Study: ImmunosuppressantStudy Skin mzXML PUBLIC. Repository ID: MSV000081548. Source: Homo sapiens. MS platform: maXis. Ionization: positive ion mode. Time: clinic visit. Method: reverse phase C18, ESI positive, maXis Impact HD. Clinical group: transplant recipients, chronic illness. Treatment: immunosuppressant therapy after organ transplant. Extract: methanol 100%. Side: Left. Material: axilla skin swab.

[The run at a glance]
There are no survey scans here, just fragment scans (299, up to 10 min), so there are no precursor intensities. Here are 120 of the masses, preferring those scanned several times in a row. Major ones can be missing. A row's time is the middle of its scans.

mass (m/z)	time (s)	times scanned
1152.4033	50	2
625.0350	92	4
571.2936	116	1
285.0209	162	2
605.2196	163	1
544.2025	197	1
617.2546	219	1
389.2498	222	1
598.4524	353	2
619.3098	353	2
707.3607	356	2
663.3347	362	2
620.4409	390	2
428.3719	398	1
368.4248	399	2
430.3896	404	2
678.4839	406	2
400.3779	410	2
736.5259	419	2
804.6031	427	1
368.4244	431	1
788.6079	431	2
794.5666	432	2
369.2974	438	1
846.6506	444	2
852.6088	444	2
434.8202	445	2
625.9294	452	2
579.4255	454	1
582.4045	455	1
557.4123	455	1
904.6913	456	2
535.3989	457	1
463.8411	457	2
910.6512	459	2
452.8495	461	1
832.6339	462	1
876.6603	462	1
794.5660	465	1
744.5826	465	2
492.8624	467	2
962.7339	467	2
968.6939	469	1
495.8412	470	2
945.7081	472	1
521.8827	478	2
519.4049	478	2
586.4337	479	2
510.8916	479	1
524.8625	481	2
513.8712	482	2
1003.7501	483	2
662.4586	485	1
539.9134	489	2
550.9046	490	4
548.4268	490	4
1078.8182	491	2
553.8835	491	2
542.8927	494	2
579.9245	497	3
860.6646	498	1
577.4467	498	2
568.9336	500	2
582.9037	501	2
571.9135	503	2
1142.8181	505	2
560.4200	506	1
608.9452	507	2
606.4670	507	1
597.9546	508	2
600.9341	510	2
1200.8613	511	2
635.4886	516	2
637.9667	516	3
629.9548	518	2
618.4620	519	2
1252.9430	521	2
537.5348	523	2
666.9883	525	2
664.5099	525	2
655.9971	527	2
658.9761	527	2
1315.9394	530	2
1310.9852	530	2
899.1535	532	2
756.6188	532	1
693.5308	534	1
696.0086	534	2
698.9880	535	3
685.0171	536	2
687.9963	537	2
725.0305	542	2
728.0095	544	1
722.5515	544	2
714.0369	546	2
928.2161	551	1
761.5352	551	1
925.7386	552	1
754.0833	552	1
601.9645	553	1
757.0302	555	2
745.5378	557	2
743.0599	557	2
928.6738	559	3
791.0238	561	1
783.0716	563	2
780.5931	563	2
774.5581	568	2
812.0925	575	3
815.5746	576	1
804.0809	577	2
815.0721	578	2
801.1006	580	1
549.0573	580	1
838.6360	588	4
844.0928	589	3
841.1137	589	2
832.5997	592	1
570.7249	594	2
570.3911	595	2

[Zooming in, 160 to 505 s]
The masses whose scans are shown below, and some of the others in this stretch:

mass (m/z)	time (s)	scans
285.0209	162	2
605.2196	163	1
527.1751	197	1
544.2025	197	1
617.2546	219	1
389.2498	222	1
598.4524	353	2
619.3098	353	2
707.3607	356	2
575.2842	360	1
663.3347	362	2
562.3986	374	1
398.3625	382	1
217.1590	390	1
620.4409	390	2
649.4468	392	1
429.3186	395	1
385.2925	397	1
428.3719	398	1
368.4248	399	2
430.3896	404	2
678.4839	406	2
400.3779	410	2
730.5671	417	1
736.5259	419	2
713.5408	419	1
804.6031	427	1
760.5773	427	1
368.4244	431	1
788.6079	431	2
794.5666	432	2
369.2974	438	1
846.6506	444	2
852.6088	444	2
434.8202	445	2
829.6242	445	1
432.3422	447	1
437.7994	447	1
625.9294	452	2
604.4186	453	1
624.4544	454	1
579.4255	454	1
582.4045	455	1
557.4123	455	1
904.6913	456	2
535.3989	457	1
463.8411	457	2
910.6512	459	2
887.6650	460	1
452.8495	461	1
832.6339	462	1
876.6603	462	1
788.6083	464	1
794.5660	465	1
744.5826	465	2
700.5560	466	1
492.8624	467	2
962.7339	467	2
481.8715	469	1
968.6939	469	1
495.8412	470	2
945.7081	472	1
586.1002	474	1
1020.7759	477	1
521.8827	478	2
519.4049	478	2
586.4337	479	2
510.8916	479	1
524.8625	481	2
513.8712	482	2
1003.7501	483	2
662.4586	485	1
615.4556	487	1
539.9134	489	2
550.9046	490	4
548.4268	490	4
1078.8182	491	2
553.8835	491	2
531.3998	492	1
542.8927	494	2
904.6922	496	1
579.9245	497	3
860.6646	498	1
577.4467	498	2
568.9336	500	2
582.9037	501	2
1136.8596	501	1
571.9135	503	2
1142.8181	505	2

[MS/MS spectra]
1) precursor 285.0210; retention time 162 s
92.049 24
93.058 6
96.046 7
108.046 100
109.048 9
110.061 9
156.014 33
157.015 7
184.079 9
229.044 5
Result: Ion formula C10H10ClN4O2S+; adduct and structure open. A better scan would help confirm this.

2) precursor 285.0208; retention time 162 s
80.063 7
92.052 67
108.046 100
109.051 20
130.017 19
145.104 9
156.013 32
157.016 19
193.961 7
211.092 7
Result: [M+H]+ of C10H9ClN4O2S, probably Sulfachloropyridazine, Nc1ccc(S(=O)(=O)Nc2ccc(Cl)nn2)cc1.

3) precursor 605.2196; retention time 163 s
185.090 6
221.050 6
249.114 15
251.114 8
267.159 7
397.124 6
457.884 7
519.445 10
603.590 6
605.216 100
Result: Ion formula probably C28H38NaO13+.

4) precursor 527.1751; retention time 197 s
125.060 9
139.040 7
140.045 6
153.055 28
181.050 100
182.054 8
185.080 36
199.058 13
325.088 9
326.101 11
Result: Tentatively COc1cc(C(=O)OCC2OC(Oc3cc(OC)c(OC)c(OC)c3)C(O)C(O)C2O)cc(OC)c1O or a related isomer (C24H30O13, [M+H]+).
Ranked candidates for C24H30O13 [M+H]+:
COc1cc(C(=O)OCC2OC(Oc3cc(OC)c(OC)c(OC)c3)C(O)C(O)C2O)cc(OC)c1O, p=12%
COc1cc(OC)c(OC2OC(COC(=O)c3cc(OC)c(O)c(OC)c3)C(O)C(O)C2O)c(OC)c1 (in silico), p=4%
other, p=84%
Fragment ions:
m/z 125.060 C7H9O2+
m/z 139.040 C7H7O3+
m/z 153.055 C8H9O3+
m/z 181.050 C9H9O4+
m/z 185.080 C9H13O4+
m/z 326.101 C15H18O8+•

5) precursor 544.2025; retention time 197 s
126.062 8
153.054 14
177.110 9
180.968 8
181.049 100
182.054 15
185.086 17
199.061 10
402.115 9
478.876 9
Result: Elutes with scan 4, and the two masses fit one molecule, C24H30O13, as [M+H]+ there and [M+NH4]+ here. So this ion is probably C24H34NO13+.
Fragment ions:
m/z 153.054 C8H9O3+
m/z 181.049 C9H9O4+
m/z 199.061 C9H11O5+

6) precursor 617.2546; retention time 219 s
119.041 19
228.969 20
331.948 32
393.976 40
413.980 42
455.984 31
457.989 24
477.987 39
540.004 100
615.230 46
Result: Ion formula probably C30H42NaO12+. A better scan would help confirm this. Some main peaks are unassigned, so the spectrum may be mixed.

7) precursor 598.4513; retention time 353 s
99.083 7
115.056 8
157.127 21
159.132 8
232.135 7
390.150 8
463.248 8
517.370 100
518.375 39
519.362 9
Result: Ion formula probably C30H64NO10+. This spectrum alone may not be enough to confirm it.

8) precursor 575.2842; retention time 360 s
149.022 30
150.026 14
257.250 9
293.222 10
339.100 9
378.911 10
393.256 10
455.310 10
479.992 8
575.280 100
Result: Ion formula probably C29H44NaO10+. A better scan would help confirm this.

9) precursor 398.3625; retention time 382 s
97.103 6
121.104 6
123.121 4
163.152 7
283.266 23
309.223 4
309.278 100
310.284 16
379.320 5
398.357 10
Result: Ion formula C24H48NO3+; adduct and structure open. A better scan would help confirm this.
Fragment ions:
m/z 309.278 C20H37O2+

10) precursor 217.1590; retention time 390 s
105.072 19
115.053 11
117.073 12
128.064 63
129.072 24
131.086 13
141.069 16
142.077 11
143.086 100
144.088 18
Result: Ion formula C15H21O+; adduct and structure open. A better scan would help confirm this. Some main peaks are unassigned, so the spectrum may be mixed.

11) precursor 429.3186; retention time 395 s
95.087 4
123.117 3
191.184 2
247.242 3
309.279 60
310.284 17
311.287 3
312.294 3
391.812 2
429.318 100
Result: Tentatively Laureth-5, CCCCCCCCCCCCOCCOCCOCCOCCOCCO or a related isomer (C22H46O6, [M+Na]+). Another ion of the same compound would help confirm this.
Fragment ions:
m/z 123.117 C9H15+
m/z 309.279 C20H37O2+
m/z 429.318 precursor

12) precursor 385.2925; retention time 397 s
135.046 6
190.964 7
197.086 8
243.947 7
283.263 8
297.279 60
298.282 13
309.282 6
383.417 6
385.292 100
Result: Likely 3,6,9,12-Tetraoxatetracosan-1-ol, CCCCCCCCCCCCOCCOCCOCCOCCO or a close isomer (C20H42O5, [M+Na]+). Likely class: Organooxygen compounds. Another ion of the same compound would help confirm this.
Fragment ions:
m/z 283.263 C18H35O2+
m/z 297.279 C19H37O2+
m/z 385.292 precursor

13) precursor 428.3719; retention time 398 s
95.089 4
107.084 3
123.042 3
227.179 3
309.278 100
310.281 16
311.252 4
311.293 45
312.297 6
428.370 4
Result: Ion formula probably C25H50NO4+. A better scan would help confirm this.
Ranked candidates for C25H50NO4 [M]+:
CCCCCCCCC=CCCCCCCCC(=O)OCC[N+](C)(CCO)CCO, p=25%
CCCCCCCCC=CCCCCCCCC(=O)OCC[N+](C)(C)CC(O)CO, p=3%
other, p=72%
Fragment ions:
m/z 309.278 C20H37O2+
m/z 311.293 C20H39O2+
m/z 428.370 precursor

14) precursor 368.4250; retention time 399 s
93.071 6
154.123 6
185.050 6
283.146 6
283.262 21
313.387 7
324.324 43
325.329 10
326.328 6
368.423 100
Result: Ion formula probably C25H54N+.

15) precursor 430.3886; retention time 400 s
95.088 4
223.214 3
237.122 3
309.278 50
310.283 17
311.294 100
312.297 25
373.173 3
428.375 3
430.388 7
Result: Tentatively bis(2-hydroxyethyl)-methyl-(2-octadecanoyloxyethyl)azanium, CCCCCCCCCCCCCCCCCC(=O)OCC[N+](C)(CCO)CCO or a related isomer (C25H52NO4, [M]+). A better scan would help confirm this.
Fragment ions:
m/z 311.294 C20H39O2+
m/z 430.388 precursor

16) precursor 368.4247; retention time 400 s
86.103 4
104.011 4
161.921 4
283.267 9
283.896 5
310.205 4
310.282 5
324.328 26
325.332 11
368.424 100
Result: Ion formula probably C25H54N+.

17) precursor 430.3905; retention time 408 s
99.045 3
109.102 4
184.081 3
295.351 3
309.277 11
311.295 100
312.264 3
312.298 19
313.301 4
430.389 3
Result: Tentative formulas, best first: C25H52NO4+, score 0.46.

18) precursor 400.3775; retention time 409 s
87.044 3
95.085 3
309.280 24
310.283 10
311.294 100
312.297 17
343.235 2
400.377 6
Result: Ion formula probably C24H50NO3+. A better scan would help confirm this.
Fragment ions:
m/z 311.294 C20H39O2+
m/z 400.377 precursor

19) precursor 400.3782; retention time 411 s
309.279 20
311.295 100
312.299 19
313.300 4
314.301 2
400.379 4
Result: Ion formula probably C24H50NO3+. A better scan would help confirm this.
Fragment ions:
m/z 311.295 C20H39O2+
m/z 400.379 precursor

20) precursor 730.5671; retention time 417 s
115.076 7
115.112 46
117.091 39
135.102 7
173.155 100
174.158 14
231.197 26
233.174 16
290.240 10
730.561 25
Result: Likely formula C37H76O12 ([M+NH4]+, ion C37H80NO12+).
Ranked candidates for C37H76O12 [M+NH4]+:
CCCCOCC(C)OCC(C)OCC(C)OCC(C)OCC(C)OCC(C)OCC(C)OCC(C)OCC(C)OCC(C)OCC(C)O, p=38%
CCCCOC(C)COC(C)COC(C)COC(C)COC(C)COC(C)COC(C)COC(C)COC(C)COC(C)COC(C)CO, p=13%
CCCCOCCCOCCCOCCCOCCCOCCCOCCCOCCCOCCCOCCCOCCCOCCCO, p=3%
other, p=46%
Fragment ions:
m/z 115.076 C6H11O2+
m/z 115.112 C7H15O+
m/z 117.091 C6H13O2+
m/z 135.102 C6H15O3+
m/z 231.197 C13H27O3+
m/z 233.174 C12H25O4+
m/z 730.561 precursor

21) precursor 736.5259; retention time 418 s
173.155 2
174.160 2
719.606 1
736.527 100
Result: Ion formula probably C42H75NO7P+. A better scan would help confirm this.

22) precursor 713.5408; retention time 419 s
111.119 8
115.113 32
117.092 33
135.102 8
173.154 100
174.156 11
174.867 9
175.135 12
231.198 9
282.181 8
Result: Appears at about the same time as scan 20, and together they fit one molecule, C37H76O12, as [M+NH4]+ there and [M+H]+ here. The ion is then C37H77O12+.
Ranked candidates for C37H76O12 [M+H]+:
CCCCOCC(C)OCC(C)OCC(C)OCC(C)OCC(C)OCC(C)OCC(C)OCC(C)OCC(C)OCC(C)OCC(C)O, p=16%
CCCCOC(C)COC(C)COC(C)COC(C)COC(C)COC(C)COC(C)COC(C)COC(C)COC(C)COC(C)CO, p=15%
other, p=69%
Fragment ions:
m/z 135.102 C6H15O3+

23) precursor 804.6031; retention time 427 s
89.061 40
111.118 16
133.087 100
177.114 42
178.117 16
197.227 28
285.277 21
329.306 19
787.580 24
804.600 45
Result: Ion formula probably C40H86NO14+. A better scan would help confirm this.
Fragment ions:
m/z 133.087 C6H13O3+
m/z 177.114 C11H15NO+•
m/z 197.227 C14H29+
m/z 329.306 C20H41O3+
m/z 787.580 C40H83O14+
m/z 804.600 precursor

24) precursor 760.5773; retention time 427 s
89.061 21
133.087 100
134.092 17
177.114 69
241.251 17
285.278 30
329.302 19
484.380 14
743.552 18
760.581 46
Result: Ion formula probably C38H82NO13+. A better scan would help confirm this.

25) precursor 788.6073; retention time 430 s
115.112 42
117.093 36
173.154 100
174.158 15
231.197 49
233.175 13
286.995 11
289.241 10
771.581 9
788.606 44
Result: Ion formula probably C40H86NO13+.
Ranked candidates for C40H82O13 [M+NH4]+:
CCCCOCC(C)OCC(C)OCC(C)OCC(C)OCC(C)OCC(C)OCC(C)OCC(C)OCC(C)OCC(C)OCC(C)OCC(C)O, p=10%
other, p=90%
Fragment ions:
m/z 115.112 C7H15O+
m/z 231.197 C16H25N+•
m/z 233.175 C12H25O4+
m/z 289.241 C19H31NO+•
m/z 771.581 C40H83O13+
m/z 788.606 precursor

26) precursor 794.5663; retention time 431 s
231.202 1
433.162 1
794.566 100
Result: Ion formula probably C45H81NO8P+. A better scan would help confirm this.

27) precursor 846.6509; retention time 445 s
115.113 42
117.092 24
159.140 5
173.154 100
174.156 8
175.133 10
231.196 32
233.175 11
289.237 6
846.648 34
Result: Likely formula C43H88O14 ([M+NH4]+, ion C43H92NO14+).
Ranked candidates for C43H88O14 [M+NH4]+:
CCCCOC(C)COC(C)COC(C)COC(C)COC(C)COC(C)COC(C)COC(C)COC(C)COC(C)COC(C)COC(C)COC(C)CO, p=26%
CCCCOCC(C)OCC(C)OCC(C)OCC(C)OCC(C)OCC(C)OCC(C)OCC(C)OCC(C)OCC(C)OCC(C)OCC(C)OCC(C)O (in silico), p=9%
other, p=65%
Fragment ions:
m/z 115.113 C7H15O+
m/z 175.133 C9H19O3+
m/z 231.196 C13H27O3+
m/z 233.175 C12H25O4+
m/z 289.237 C16H33O4+
m/z 846.648 precursor

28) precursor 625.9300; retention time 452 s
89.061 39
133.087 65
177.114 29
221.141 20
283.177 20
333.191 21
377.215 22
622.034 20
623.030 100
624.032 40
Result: Fragments with one fitting formula: 133.087 C6H13O3+.

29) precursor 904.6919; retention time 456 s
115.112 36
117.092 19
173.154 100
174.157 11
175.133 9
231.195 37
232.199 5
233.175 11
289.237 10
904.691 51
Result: Ion formula probably C46H98NO15+.
Ranked candidates for C46H94O15 [M+NH4]+:
CCCCOCC(C)OCC(C)OCC(C)OCC(C)OCC(C)OCC(C)OCC(C)OCC(C)OCC(C)OCC(C)OCC(C)OCC(C)OCC(C)OCC(C)O, p=43%
CCCCOC(C)COC(C)COC(C)COC(C)COC(C)COC(C)COC(C)COC(C)COC(C)COC(C)COC(C)COC(C)COC(C)COC(C)CO, p=9%
other, p=48%
Fragment ions:
m/z 115.112 C7H15O+
m/z 175.133 C9H19O3+
m/z 231.195 C13H27O3+
m/z 233.175 C12H25O4+
m/z 289.237 C16H33O4+
m/z 904.691 precursor

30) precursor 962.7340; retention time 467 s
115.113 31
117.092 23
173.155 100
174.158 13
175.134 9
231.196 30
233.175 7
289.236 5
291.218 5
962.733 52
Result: Ion formula probably C49H104NO16+.
Ranked candidates for C49H100O16 [M+NH4]+:
CCCCOCC(C)OCC(C)OCC(C)OCC(C)OCC(C)OCC(C)OCC(C)OCC(C)OCC(C)OCC(C)OCC(C)OCC(C)OCC(C)OCC(C)OCC(C)O (in silico), p=13%
other, p=87%
Fragment ions:
m/z 115.113 C7H15O+
m/z 175.134 C9H19O3+
m/z 231.196 C13H27O3+
m/z 233.175 C12H25O4+
m/z 289.236 C16H33O4+
m/z 291.218 C15H31O5+
m/z 962.733 precursor

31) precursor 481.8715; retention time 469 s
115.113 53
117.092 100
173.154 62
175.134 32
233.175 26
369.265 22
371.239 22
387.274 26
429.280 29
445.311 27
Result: Fragments with one fitting formula: 117.092 C6H13O2+, 115.113 C7H15O+.

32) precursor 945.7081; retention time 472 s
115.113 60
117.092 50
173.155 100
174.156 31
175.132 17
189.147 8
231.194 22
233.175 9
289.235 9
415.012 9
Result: Fragments with one fitting formula: 117.092 C6H13O2+.

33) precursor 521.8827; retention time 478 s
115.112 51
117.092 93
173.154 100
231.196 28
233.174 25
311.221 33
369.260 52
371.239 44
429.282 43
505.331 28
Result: Fragments with one fitting formula: 115.112 C7H15O+.

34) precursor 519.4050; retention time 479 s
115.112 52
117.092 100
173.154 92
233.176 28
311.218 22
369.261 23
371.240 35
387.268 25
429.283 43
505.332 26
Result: Ion formula probably C32H55O5+. A better scan would help confirm this.
Fragment ions:
m/z 115.112 C7H15O+
m/z 117.092 C6H13O2+
m/z 233.176 C12H25O4+

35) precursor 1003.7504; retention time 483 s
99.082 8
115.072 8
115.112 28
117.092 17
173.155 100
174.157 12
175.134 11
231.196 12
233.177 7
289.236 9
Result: Fragments with one fitting formula: 117.092 C6H13O2+, 115.112 C7H15O+.

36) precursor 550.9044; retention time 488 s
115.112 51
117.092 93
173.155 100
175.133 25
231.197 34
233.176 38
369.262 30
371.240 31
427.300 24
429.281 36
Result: Fragments with one fitting formula: 115.112 C7H15O+.

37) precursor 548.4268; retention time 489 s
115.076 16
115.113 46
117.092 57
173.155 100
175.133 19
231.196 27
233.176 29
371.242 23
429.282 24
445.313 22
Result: Fragments with one fitting formula: 115.076 C6H11O2+.

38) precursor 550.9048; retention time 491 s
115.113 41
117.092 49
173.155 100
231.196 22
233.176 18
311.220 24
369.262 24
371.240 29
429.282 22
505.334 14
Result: Fragments with one fitting formula: 117.092 C6H13O2+, 115.113 C7H15O+.

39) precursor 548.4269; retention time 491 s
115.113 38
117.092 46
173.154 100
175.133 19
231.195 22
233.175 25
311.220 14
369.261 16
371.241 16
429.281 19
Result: Fragments with one fitting formula: 117.092 C6H13O2+.

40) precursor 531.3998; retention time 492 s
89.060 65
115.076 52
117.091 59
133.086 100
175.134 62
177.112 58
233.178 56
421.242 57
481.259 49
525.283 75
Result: Fragments with one fitting formula: 133.086 C6H13O3+, 115.076 C6H11O2+, 89.060 C4H9O2+.

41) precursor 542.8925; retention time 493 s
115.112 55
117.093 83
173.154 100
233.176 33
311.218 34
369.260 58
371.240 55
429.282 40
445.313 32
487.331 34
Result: Unassigned.

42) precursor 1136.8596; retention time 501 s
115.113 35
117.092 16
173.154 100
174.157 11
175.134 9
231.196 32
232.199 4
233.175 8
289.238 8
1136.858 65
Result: Fragments with one fitting formula: 117.092 C6H13O2+, 115.113 C7H15O+.

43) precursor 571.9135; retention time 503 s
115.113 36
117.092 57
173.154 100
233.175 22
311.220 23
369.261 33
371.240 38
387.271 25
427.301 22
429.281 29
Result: Fragments with one fitting formula: 115.113 C7H15O+.

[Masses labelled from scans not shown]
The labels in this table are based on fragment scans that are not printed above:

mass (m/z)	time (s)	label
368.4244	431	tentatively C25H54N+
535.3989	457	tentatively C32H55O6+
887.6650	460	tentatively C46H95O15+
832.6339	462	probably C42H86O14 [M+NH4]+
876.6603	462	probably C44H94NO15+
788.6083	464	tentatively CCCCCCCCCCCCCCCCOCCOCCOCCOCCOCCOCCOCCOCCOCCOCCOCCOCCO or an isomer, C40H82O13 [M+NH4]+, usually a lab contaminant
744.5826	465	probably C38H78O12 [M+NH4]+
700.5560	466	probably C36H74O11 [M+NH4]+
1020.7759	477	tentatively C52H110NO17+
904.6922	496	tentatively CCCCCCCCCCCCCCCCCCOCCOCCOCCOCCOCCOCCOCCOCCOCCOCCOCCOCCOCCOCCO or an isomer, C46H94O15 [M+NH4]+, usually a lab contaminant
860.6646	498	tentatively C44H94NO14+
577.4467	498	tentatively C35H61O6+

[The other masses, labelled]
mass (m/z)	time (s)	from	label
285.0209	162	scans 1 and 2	likely Sulfachloropyridazine, C10H9ClN4O2S [M+H]+, often an added standard
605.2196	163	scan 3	tentatively C28H38NaO13+
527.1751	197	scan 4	tentatively COc1cc(C(=O)OCC2OC(Oc3cc(OC)c(OC)c(OC)c3)C(O)C(O)C2O)cc(OC)c1O or an isomer, C24H30O13 [M+H]+
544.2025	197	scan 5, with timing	probably [M+NH4]+ of the molecule that gives 527.1751 (C24H30O13)
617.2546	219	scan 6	tentatively C30H42NaO12+ (the spectrum may be mixed)
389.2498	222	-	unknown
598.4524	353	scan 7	tentatively C30H64NO10+
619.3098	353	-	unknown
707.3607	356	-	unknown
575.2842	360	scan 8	tentatively C29H44NaO10+
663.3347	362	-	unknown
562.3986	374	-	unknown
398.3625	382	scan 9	probably C24H48NO3+
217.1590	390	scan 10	probably C15H21O+ (the spectrum may be mixed)
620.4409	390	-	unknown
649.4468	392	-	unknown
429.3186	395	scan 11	tentatively Laureth-5 or an isomer, C22H46O6 [M+Na]+, usually a lab contaminant
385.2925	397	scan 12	likely 3,6,9,12-Tetraoxatetracosan-1-ol or an isomer, C20H42O5 [M+Na]+, usually a lab contaminant
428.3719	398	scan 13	tentatively C25H50NO4+
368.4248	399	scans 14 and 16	tentatively C25H54N+
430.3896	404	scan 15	tentatively bis(2-hydroxyethyl)-methyl-(2-octadecanoyloxyethyl)azanium or an isomer, C25H52NO4 [M]+, usually a lab contaminant
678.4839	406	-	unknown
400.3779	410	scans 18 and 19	tentatively C24H50NO3+
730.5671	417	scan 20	probably C37H76O12 [M+NH4]+
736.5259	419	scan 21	tentatively C42H75NO7P+
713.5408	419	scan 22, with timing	probably [M+H]+ of the molecule that gives 730.5671 (C37H76O12)
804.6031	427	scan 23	tentatively C40H86NO14+
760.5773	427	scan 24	tentatively C38H82NO13+
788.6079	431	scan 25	tentatively C40H86NO13+
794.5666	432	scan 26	tentatively C45H81NO8P+
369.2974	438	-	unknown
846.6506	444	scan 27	probably C43H88O14 [M+NH4]+
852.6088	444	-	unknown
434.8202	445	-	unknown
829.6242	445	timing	probably [M+H]+ of the molecule that gives 846.6506 (C43H88O14)
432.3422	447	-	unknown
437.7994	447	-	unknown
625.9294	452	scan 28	unknown
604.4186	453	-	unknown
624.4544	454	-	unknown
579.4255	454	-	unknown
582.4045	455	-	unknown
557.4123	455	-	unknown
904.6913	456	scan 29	tentatively C46H98NO15+
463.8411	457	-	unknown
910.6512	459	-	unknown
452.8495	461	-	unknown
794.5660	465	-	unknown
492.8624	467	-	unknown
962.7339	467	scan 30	tentatively C49H104NO16+
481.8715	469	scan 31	unknown
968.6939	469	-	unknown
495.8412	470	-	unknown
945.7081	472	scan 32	unknown
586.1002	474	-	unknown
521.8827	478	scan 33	unknown
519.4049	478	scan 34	tentatively C32H55O5+
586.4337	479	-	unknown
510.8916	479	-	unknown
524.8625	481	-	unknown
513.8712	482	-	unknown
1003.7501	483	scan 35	unknown
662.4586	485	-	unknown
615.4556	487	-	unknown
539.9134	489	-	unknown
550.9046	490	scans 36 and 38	unknown
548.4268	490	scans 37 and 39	unknown
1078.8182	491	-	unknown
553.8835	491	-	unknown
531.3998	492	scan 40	unknown
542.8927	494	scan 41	unknown
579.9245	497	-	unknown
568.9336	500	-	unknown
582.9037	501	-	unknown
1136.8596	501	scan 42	unknown
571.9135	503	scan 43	unknown
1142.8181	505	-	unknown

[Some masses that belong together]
- At 197 s, 2 masses probably come from one molecule, tentatively COc1cc(C(=O)OCC2OC(Oc3cc(OC)c(OC)c(OC)c3)C(O)C(O)C2O)cc(OC)c1O or an isomer (C24H30O13): 527.1751 [M+H]+ and 544.2025 [M+NH4]+.
- At 417 s, 2 masses probably come from one molecule, C37H76O12: 730.5671 [M+NH4]+ and 713.5408 [M+H]+.
- At 444 s, 2 masses probably come from one molecule, C43H88O14: 846.6506 [M+NH4]+ and 829.6242 [M+H]+.